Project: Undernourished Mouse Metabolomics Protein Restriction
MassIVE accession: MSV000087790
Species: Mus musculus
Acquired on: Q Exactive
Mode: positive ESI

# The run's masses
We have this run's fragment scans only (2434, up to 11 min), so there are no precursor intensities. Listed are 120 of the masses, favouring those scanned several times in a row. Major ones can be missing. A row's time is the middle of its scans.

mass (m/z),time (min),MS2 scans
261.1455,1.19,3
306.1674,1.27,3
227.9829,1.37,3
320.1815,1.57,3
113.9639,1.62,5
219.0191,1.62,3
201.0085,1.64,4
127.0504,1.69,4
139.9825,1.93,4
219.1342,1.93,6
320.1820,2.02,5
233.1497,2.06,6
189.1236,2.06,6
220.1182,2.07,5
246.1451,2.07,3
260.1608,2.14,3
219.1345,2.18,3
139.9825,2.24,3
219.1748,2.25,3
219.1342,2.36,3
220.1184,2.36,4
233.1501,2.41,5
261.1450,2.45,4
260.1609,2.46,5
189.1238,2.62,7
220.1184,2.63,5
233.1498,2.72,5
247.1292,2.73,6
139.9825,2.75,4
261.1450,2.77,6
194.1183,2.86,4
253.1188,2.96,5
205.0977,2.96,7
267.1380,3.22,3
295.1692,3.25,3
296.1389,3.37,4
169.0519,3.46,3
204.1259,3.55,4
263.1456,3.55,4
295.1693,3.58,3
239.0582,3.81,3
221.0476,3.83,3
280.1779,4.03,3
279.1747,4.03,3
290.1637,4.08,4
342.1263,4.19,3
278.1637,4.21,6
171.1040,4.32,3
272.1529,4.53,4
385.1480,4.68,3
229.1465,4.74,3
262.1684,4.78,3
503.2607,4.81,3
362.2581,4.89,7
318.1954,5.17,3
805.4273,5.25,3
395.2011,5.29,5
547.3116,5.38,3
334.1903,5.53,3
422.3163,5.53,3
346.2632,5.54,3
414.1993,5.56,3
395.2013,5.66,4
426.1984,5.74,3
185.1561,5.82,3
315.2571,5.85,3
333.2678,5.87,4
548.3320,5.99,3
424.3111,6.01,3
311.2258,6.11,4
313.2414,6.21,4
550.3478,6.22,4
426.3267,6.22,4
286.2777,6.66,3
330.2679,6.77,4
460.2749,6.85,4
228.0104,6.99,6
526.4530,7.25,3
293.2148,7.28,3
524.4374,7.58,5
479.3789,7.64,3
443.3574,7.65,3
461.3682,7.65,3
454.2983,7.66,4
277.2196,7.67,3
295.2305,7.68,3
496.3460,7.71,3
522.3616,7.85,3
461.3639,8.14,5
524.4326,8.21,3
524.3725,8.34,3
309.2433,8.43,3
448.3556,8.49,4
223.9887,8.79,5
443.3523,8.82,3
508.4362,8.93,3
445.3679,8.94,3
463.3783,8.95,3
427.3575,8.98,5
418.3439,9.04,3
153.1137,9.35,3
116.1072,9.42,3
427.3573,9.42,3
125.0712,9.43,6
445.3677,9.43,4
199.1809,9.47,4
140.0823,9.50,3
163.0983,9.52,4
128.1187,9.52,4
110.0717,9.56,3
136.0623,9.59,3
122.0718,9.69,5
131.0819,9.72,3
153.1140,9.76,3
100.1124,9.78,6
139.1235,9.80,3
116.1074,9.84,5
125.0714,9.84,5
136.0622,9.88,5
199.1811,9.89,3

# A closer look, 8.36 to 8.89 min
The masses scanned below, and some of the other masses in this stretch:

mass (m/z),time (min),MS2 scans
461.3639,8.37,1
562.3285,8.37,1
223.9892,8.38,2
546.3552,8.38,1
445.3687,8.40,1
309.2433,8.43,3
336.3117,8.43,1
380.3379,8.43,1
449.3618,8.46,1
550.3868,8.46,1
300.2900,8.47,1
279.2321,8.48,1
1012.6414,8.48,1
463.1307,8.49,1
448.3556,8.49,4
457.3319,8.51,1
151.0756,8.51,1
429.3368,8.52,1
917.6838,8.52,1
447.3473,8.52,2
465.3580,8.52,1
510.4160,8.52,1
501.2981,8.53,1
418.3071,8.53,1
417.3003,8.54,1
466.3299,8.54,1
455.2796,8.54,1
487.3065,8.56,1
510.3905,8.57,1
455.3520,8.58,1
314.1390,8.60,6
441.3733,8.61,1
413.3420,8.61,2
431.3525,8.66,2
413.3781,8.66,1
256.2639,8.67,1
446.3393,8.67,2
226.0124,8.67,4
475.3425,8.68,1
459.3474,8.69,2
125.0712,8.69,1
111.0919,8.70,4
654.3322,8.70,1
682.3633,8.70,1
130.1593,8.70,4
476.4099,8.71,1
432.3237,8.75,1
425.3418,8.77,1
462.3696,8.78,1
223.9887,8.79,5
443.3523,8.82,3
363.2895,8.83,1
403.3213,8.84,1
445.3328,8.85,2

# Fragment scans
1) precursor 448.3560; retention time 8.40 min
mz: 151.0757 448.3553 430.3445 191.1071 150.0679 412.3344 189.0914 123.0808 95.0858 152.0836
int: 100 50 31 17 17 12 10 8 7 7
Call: Mass differences fit H2O to 430.3445, 2 H2O to 412.3344. Ranked ion formulas (unconfirmed): C26H46N3O3+, score 0.73. The first would be C26H45N3O3 as [M+H]+. If C26H46N3O3+: assigned ions: 430.3445 C26H44N3O2+, 412.3344 C26H42N3O+, 191.1071 C12H15O2+, 189.0914 C12H13O2+, 151.0757 C9H11O2+, 123.0808 C8H11O+, 95.0858 C7H11+. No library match.

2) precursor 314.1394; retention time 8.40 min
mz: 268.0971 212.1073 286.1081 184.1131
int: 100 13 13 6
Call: Tentatively Coumarin 314, CCOC(=O)c1cc2cc3c4c(c2oc1=O)CCCN4CCC3 (C18H19NO4, [M+H]+). Likely class: Coumarins and derivatives.
Candidates for C18H19NO4 [M+H]+, with the chance of each: 52% Coumarin 314, CCOC(=O)c1cc2cc3c4c(c2oc1=O)CCCN4CCC3 | 48% not listed
Peak assignments: 184.1131 C13H14N+ | 212.1073 C14H14NO+ | 268.0971 C16H14NO3+ (loss of C2H6O) | 286.1081 C16H16NO4+ (loss of C2H4)

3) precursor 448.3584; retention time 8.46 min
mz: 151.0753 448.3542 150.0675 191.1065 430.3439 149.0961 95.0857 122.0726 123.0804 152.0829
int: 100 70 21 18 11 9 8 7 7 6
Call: Low-mass fragments fit 95.0857 C7H11+. No confident formula. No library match.

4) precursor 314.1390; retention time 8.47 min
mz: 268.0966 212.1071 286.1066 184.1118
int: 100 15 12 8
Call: Tentatively Coumarin 314, CCOC(=O)c1cc2cc3c4c(c2oc1=O)CCCN4CCC3 (C18H19NO4, [M+H]+).
Candidates for C18H19NO4 [M+H]+, with the chance of each: 52% Coumarin 314, CCOC(=O)c1cc2cc3c4c(c2oc1=O)CCCN4CCC3 | 48% not listed
Peak assignments: 184.1118 C13H14N+ | 212.1071 C14H14NO+ | 268.0966 C16H14NO3+ (loss of C2H6O) | 286.1066 C16H16NO4+ (loss of C2H4)

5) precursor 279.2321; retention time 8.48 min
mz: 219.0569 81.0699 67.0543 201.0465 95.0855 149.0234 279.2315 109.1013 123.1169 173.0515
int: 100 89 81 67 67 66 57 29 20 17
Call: Ion formula C18H31O2+; adduct and structure open. Likely class: Fatty Acyls.
Peak assignments: 67.0543 C5H7+ | 81.0699 C6H9+ | 95.0855 C7H11+ | 109.1013 C8H13+ | 123.1169 C9H15+ | 279.2315 precursor

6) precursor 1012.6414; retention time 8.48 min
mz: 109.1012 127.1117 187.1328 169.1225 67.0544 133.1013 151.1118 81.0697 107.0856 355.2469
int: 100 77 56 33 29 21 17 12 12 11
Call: Low-mass fragments fit 133.1013 C10H13+, 109.1012 C8H13+, 107.0856 C8H11+, 81.0697 C6H9+, 67.0544 C5H7+. No confident formula. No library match.

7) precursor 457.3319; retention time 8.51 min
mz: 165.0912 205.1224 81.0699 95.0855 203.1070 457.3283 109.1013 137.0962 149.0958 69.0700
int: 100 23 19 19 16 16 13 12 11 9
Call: Tentatively CC(=CCCC(C)=CCCC1(C)CCc2c(C)c(O)c(C)c(C)c2O1)CCC=C(CO)CO or a related isomer (C29H44O4, [M+H]+). Likely class: Prenol lipids.
Candidates for C29H44O4 [M+H]+, with the chance of each: 15% CC(=CCCC(C)=CCCC1(C)CCc2c(C)c(O)c(C)c(C)c2O1)CCC=C(CO)CO | 5% CC(=CCCC1(C)CCc2c(C)c(O)c(C)c(C)c2O1)CCC=C(C)CCCC(C)C(=O)O (in silico) | 80% not listed
Peak assignments: 69.0700 C5H9+ | 81.0699 C6H9+ | 95.0855 C7H11+ | 109.1013 C8H13+ | 137.0962 C9H13O+ | 149.0958 C10H13O+ | 165.0912 C10H13O2+ | 203.1070 C13H15O2+ | 205.1224 C13H17O2+ | 457.3283 precursor

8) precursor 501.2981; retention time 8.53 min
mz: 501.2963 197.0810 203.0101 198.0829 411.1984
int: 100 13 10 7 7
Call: Comes out with scan 7, and the two masses fit one molecule, C29H44O4, as [M+H]+ there and [M+2Na-H]+ here. Without that clue: Tentative composition C24H47NaO7P+. Another ion of the same compound would help confirm this.

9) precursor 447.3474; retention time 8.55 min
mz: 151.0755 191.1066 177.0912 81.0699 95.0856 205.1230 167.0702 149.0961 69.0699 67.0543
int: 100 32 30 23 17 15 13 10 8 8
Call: Tentatively 13'-Carboxy-gamma-tocopherol, Cc1c(O)cc2c(c1C)OC(C)(CCCC(C)CCCC(C)CCCC(C)C(=O)O)CC2 or a related isomer (C28H46O4, [M+H]+).
Peak assignments: 67.0543 C5H7+ | 69.0699 C5H9+ | 81.0699 C6H9+ | 95.0856 C7H11+ | 149.0961 C10H13O+ | 151.0755 C9H11O2+ | 167.0702 C9H11O3+ | 177.0912 C11H13O2+ | 191.1066 C12H15O2+ | 205.1230 C13H17O2+

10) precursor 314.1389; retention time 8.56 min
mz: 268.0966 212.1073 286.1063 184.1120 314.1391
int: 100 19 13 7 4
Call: Tentatively Coumarin 314, CCOC(=O)c1cc2cc3c4c(c2oc1=O)CCCN4CCC3 (C18H19NO4, [M+H]+). Likely class: Coumarins and derivatives.
Candidates for C18H19NO4 [M+H]+, with the chance of each: 52% Coumarin 314, CCOC(=O)c1cc2cc3c4c(c2oc1=O)CCCN4CCC3 | 48% not listed
Peak assignments: 184.1120 C13H14N+ | 212.1073 C14H14NO+ | 268.0966 C16H14NO3+ (loss of C2H6O) | 286.1063 C16H16NO4+ (loss of C2H4) | 314.1391 precursor

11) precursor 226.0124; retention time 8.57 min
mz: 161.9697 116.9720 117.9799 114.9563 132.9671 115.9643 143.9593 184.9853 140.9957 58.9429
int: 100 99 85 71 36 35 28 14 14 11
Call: Likely inorganic or metal-containing ion.

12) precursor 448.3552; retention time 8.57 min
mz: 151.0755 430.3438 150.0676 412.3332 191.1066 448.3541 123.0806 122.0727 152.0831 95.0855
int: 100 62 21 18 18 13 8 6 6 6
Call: Tentative composition C28H47O4+. The selected precursor is its M+1 isotope peak.

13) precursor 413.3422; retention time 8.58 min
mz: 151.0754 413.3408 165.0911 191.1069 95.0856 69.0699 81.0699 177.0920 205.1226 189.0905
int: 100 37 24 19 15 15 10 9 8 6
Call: Tentatively CC(C)=CCCC(C)CCCC(C)=CCCC1(C)CCc2cc(O)c(C)c(C)c2O1 or a related isomer (C28H44O2, [M+H]+).
Candidates for C28H44O2 [M+H]+, with the chance of each: 37% CC(C)=CCCC(C)CCCC(C)=CCCC1(C)CCc2cc(O)c(C)c(C)c2O1 | 20% CC(=CCCC1(C)CCc2c(C)c(O)cc(C)c2O1)CCC=C(C)CCCC(C)C | 3% C=CC(C(C)CCC=C(C)CCCC(C)C)C1(C)CCc2c(C)c(O)cc(C)c2O1 | 40% not listed
Peak assignments: 69.0699 C5H9+ | 81.0699 C6H9+ | 95.0856 C7H11+ | 151.0754 C9H11O2+ | 165.0911 C10H13O2+ | 177.0920 C11H13O2+ | 189.0905 C12H13O2+ | 191.1069 C12H15O2+ | 205.1226 C13H17O2+ | 413.3408 precursor

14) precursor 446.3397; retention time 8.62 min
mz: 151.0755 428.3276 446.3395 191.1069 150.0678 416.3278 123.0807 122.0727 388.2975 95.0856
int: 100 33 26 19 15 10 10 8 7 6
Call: Mass differences fit H2O to 428.3276. Ranked ion formulas (unconfirmed): C26H44N3O3+, score 0.89. The first would be C26H43N3O3 as [M+H]+. If C26H44N3O3+: fragments: 428.3276 C26H42N3O2+, 416.3278 C25H42N3O2+, 388.2975 C23H38N3O2+, 191.1069 C12H15O2+, 151.0755 C9H11O2+, 123.0807 C8H11O+, 95.0856 C7H11+. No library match.

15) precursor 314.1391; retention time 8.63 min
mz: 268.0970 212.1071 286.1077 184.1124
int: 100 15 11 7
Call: Tentatively Coumarin 314, CCOC(=O)c1cc2cc3c4c(c2oc1=O)CCCN4CCC3 (C18H19NO4, [M+H]+). Likely class: Coumarins and derivatives.
Candidates for C18H19NO4 [M+H]+, with the chance of each: 52% Coumarin 314, CCOC(=O)c1cc2cc3c4c(c2oc1=O)CCCN4CCC3 | 48% not listed
Peak assignments: 184.1124 C13H14N+ | 212.1071 C14H14NO+ | 268.0970 C16H14NO3+ (loss of C2H6O) | 286.1077 C16H16NO4+ (loss of C2H4)

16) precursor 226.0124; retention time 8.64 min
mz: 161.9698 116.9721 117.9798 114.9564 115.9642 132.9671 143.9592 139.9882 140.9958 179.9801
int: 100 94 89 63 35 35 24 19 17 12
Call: Likely inorganic or metal-containing ion.

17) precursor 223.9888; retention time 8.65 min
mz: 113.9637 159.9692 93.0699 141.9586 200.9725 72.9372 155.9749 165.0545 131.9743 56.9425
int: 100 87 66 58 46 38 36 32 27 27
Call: Likely inorganic or metal-containing ion.

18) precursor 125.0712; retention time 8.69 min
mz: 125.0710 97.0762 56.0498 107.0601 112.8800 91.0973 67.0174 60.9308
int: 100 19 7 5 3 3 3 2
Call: C6H9N2O+; most likely C6H8N2O as [M+H]+. No structure assigned.
Peak assignments: 56.0498 C3H6N+ (loss of C3H3NO) | 67.0174 C4H3O+ (loss of C2H6N2) | 97.0762 C5H9N2+ (loss of CO) | 107.0601 C6H7N2+ (loss of H2O) | 125.0710 precursor

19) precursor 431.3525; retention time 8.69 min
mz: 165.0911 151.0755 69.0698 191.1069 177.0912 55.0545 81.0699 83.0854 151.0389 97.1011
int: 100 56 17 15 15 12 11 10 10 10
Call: Ion formula C28H47O3+; adduct and structure open.
Peak assignments: 55.0545 C4H7+ | 69.0698 C5H9+ | 81.0699 C6H9+ | 83.0854 C6H11+ | 97.1011 C7H13+ | 151.0389 C8H7O3+ | 151.0755 C9H11O2+ | 165.0911 C10H13O2+ | 177.0912 C11H13O2+ | 191.1069 C12H15O2+

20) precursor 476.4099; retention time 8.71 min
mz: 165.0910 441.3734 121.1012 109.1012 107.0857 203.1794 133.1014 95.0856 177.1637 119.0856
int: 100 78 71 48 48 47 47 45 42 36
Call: C30H54NO3+; most likely C30H50O3 as [M+NH4]+. No structure assigned. This scan alone may not settle the call.
Peak assignments: 95.0856 C7H11+ | 107.0857 C8H11+ | 109.1012 C8H13+ | 119.0856 C9H11+ | 121.1012 C9H13+ | 133.1014 C10H13+ | 165.0910 C10H13O2+ | 177.1637 C13H21+ | 203.1794 C15H23+ | 441.3734 C30H49O2+ (loss of H2O + NH3)

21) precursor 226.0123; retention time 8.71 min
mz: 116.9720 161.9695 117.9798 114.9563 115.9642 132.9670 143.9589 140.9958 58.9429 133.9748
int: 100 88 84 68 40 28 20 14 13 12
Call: Likely inorganic or metal-containing ion.

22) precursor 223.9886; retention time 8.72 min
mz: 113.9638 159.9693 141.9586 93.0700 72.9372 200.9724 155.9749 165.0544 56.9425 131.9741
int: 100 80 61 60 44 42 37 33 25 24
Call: Likely inorganic or metal-containing ion.

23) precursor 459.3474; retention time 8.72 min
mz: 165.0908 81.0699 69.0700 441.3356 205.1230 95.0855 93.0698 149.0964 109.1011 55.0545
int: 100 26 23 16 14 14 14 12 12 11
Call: Ion formula C29H47O4+; adduct and structure open.
Candidates for C29H46O4 [M+H]+, with the chance of each: 14% CC(=CCCC(C)CCCC(C)CCCC1(C)CCc2c(C)c(O)c(C)c(C)c2O1)C(=O)O (in silico) | 10% Cc1c(C)c2c(c(C=O)c1O)CCC(C)(C(=O)CCC(C)CCCC(C)CCCC(C)C)O2 | 76% not listed
Peak assignments: 55.0545 C4H7+ | 69.0700 C5H9+ | 81.0699 C6H9+ | 93.0698 C7H9+ | 95.0855 C7H11+ | 109.1011 C8H13+ | 149.0964 C10H13O+ | 165.0908 C10H13O2+ | 205.1230 C13H17O2+ | 441.3356 C29H45O3+ (loss of H2O)

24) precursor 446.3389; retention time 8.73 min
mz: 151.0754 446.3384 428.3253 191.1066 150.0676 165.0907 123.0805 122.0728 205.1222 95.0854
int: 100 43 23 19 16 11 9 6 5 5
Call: Formula only (level 4): C26H43N3O3, [M+H]+.
Peak assignments: 95.0854 C7H11+ | 123.0805 C8H11O+ | 151.0754 C9H11O2+ | 165.0907 C10H13O2+ | 191.1066 C12H15O2+ | 205.1222 C13H17O2+ | 428.3253 C26H42N3O2+ (loss of H2O) | 446.3384 precursor

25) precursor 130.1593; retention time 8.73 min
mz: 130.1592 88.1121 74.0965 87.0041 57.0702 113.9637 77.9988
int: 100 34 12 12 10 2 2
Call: Ion formula C8H20N+; adduct and structure open.
Peak assignments: 57.0702 C4H9+ (loss of C4H11N) | 74.0965 C4H12N+ (loss of C4H8) | 88.1121 C5H14N+ (loss of C3H6) | 130.1592 precursor

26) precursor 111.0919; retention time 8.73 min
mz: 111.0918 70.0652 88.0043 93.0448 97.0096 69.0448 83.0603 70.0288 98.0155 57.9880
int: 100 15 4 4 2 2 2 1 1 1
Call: Ion formula C6H11N2+; adduct and structure open.
Peak assignments: 69.0448 C3H5N2+ (loss of C3H6) | 70.0652 C4H8N+ (loss of C2H3N) | 83.0603 C4H7N2+ (loss of C2H4) | 111.0918 precursor

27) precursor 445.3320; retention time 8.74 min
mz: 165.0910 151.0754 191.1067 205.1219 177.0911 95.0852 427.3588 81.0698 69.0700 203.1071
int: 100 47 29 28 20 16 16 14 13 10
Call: Ion formula C28H45O4+; adduct and structure open. Likely class: Prenol lipids.
Peak assignments: 69.0700 C5H9+ | 81.0698 C6H9+ | 95.0852 C7H11+ | 151.0754 C9H11O2+ | 165.0910 C10H13O2+ | 177.0911 C11H13O2+ | 191.1067 C12H15O2+ | 203.1071 C13H15O2+ | 205.1219 C13H17O2+

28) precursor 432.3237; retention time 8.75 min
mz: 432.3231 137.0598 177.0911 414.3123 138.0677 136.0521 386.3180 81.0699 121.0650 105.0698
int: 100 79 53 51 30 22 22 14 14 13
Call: Level 4: C25H41N3O3 | [M+H]+.
Peak assignments: 81.0699 C6H9+ | 105.0698 C8H9+ | 121.0650 C8H9O+ | 136.0521 C8H8O2+• | 137.0598 C8H9O2+ | 138.0677 C8H10O2+• | 177.0911 C11H13O2+ | 386.3180 C24H40N3O+ (loss of CH2O2) | 414.3123 C25H40N3O2+ (loss of H2O) | 432.3231 precursor

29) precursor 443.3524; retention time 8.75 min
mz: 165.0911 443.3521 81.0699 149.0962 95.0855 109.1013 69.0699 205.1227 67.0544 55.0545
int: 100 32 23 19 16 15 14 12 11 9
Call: Ion formula C29H47O3+; adduct and structure open. Likely class: Prenol lipids.
Peak assignments: 55.0545 C4H7+ | 67.0544 C5H7+ | 69.0699 C5H9+ | 81.0699 C6H9+ | 95.0855 C7H11+ | 109.1013 C8H13+ | 149.0962 C10H13O+ | 165.0911 C10H13O2+ | 205.1227 C13H17O2+ | 443.3521 precursor

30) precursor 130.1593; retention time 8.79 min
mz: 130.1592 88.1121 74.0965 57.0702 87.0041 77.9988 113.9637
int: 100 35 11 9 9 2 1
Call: Ion formula C8H20N+; adduct and structure open. Likely class: Organonitrogen compounds.
Peak assignments: 57.0702 C4H9+ (loss of C4H11N) | 74.0965 C4H12N+ (loss of C4H8) | 88.1121 C5H14N+ (loss of C3H6) | 130.1592 precursor

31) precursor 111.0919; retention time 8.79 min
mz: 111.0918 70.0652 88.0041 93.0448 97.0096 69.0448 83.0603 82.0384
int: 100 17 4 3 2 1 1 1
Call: Ion formula C6H11N2+; adduct and structure open.
Peak assignments: 69.0448 C3H5N2+ (loss of C3H6) | 70.0652 C4H8N+ (loss of C2H3N) | 83.0603 C4H7N2+ (loss of C2H4) | 111.0918 precursor

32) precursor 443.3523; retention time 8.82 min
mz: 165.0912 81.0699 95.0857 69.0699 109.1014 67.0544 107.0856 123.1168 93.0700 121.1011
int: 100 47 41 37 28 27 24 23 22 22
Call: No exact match. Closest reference: ergocalciferol, C=C1CCC(O)CC1=CC=C1CCCC2(C)C1CCC2C(C)C=CC(C)C(C)C ([M+H]+ 397.3465), shifted by +46.0055 (+CH2O2). So [M+H]+ of C29H46O3. The formula is firmer than the structure.
Peak assignments: 67.0544 C5H7+ | 69.0699 C5H9+ | 81.0699 C6H9+ | 93.0700 C7H9+ | 95.0857 C7H11+ | 107.0856 C8H11+ | 109.1014 C8H13+ | 121.1011 C9H13+ | 123.1168 C9H15+ | 165.0912 C10H13O2+

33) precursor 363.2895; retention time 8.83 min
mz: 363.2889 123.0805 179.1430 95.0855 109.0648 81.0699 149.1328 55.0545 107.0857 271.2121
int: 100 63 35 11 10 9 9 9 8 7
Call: Ion formula C23H39O3+; adduct and structure open.
Peak assignments: 55.0545 C4H7+ | 81.0699 C6H9+ | 95.0855 C7H11+ | 107.0857 C8H11+ | 109.0648 C7H9O+ | 123.0805 C8H11O+ | 149.1328 C11H17+ | 179.1430 C12H19O+ | 363.2889 precursor

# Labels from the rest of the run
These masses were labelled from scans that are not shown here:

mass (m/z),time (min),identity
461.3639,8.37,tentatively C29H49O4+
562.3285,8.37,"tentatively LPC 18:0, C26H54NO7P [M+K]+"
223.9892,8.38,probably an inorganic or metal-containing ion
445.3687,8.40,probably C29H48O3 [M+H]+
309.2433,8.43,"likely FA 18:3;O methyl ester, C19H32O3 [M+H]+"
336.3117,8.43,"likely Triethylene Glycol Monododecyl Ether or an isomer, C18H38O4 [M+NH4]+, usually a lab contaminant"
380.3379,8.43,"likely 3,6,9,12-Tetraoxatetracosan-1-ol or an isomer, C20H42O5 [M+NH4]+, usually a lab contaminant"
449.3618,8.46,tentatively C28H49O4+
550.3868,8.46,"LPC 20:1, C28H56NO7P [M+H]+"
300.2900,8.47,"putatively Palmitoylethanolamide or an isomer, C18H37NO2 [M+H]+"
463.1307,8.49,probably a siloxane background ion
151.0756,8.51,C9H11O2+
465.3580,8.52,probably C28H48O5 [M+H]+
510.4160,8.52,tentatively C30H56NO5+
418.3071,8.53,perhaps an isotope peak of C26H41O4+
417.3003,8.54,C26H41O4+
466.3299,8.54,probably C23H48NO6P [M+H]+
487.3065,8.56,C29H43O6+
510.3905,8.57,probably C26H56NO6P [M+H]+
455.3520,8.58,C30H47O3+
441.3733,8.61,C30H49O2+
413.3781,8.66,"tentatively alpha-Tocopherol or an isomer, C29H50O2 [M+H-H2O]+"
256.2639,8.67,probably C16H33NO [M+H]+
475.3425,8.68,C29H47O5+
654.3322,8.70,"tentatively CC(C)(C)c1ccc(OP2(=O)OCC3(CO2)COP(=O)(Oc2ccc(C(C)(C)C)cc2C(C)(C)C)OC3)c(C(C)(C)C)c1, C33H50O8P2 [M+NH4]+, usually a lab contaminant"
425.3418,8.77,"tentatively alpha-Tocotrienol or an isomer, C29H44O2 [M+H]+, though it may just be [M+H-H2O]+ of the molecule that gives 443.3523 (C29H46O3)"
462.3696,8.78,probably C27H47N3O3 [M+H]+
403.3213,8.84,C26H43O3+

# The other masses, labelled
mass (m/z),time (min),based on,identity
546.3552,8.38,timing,probably [M+Na]+ of the molecule that gives 562.3285 (tentatively LPC 18:0)
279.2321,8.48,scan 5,C18H31O2+
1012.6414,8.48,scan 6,no label
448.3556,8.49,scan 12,perhaps an isotope peak of C28H47O4+
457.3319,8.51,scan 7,"tentatively CC(=CCCC(C)=CCCC1(C)CCc2c(C)c(O)c(C)c(C)c2O1)CCC=C(CO)CO or an isomer, C29H44O4 [M+H]+"
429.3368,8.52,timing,probably [M+H-H2O]+ of the molecule that gives 447.3473 (tentatively 13'-Carboxy-gamma-tocopherol or an isomer)
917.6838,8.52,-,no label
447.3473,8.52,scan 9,"tentatively 13'-Carboxy-gamma-tocopherol or an isomer, C28H46O4 [M+H]+"
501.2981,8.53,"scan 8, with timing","tentatively C24H47NaO7P+, though it may just be [M+2Na-H]+ of the molecule that gives 457.3319 (C29H44O4)"
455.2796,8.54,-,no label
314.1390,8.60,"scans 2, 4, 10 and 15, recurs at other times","tentatively Coumarin 314, C18H19NO4 [M+H]+, usually a lab contaminant (perhaps background, or a peak's tail)"
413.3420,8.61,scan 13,"tentatively CC(C)=CCCC(C)CCCC(C)=CCCC1(C)CCc2cc(O)c(C)c(C)c2O1 or an isomer, C28H44O2 [M+H]+"
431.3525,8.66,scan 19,C28H47O3+
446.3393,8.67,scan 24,probably C26H43N3O3 [M+H]+
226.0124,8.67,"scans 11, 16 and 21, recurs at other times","probably an inorganic or metal-containing ion (perhaps background, or a peak's tail)"
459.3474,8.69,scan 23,C29H47O4+
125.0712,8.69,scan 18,probably C6H8N2O [M+H]+
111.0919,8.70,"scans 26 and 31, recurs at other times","C6H11N2+ (perhaps background, or a peak's tail)"
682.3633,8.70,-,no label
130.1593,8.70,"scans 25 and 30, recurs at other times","C8H20N+ (perhaps background, or a peak's tail)"
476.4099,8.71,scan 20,probably C30H50O3 [M+NH4]+
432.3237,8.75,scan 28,probably C25H41N3O3 [M+H]+
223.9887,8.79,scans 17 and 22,probably an inorganic or metal-containing ion
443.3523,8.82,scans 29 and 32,probably C29H46O3 [M+H]+
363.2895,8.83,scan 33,C23H39O3+
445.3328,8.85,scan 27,C28H45O4+

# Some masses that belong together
- At 8.37 min, 2 masses probably come from one molecule, tentatively LPC 18:0 (C26H54NO7P): 562.3285 [M+K]+ and 546.3552 [M+Na]+.
- At 8.52 min, 2 masses probably come from one molecule, tentatively 13'-Carboxy-gamma-tocopherol or an isomer (C28H46O4): 447.3473 [M+H]+ and 429.3368 [M+H-H2O]+.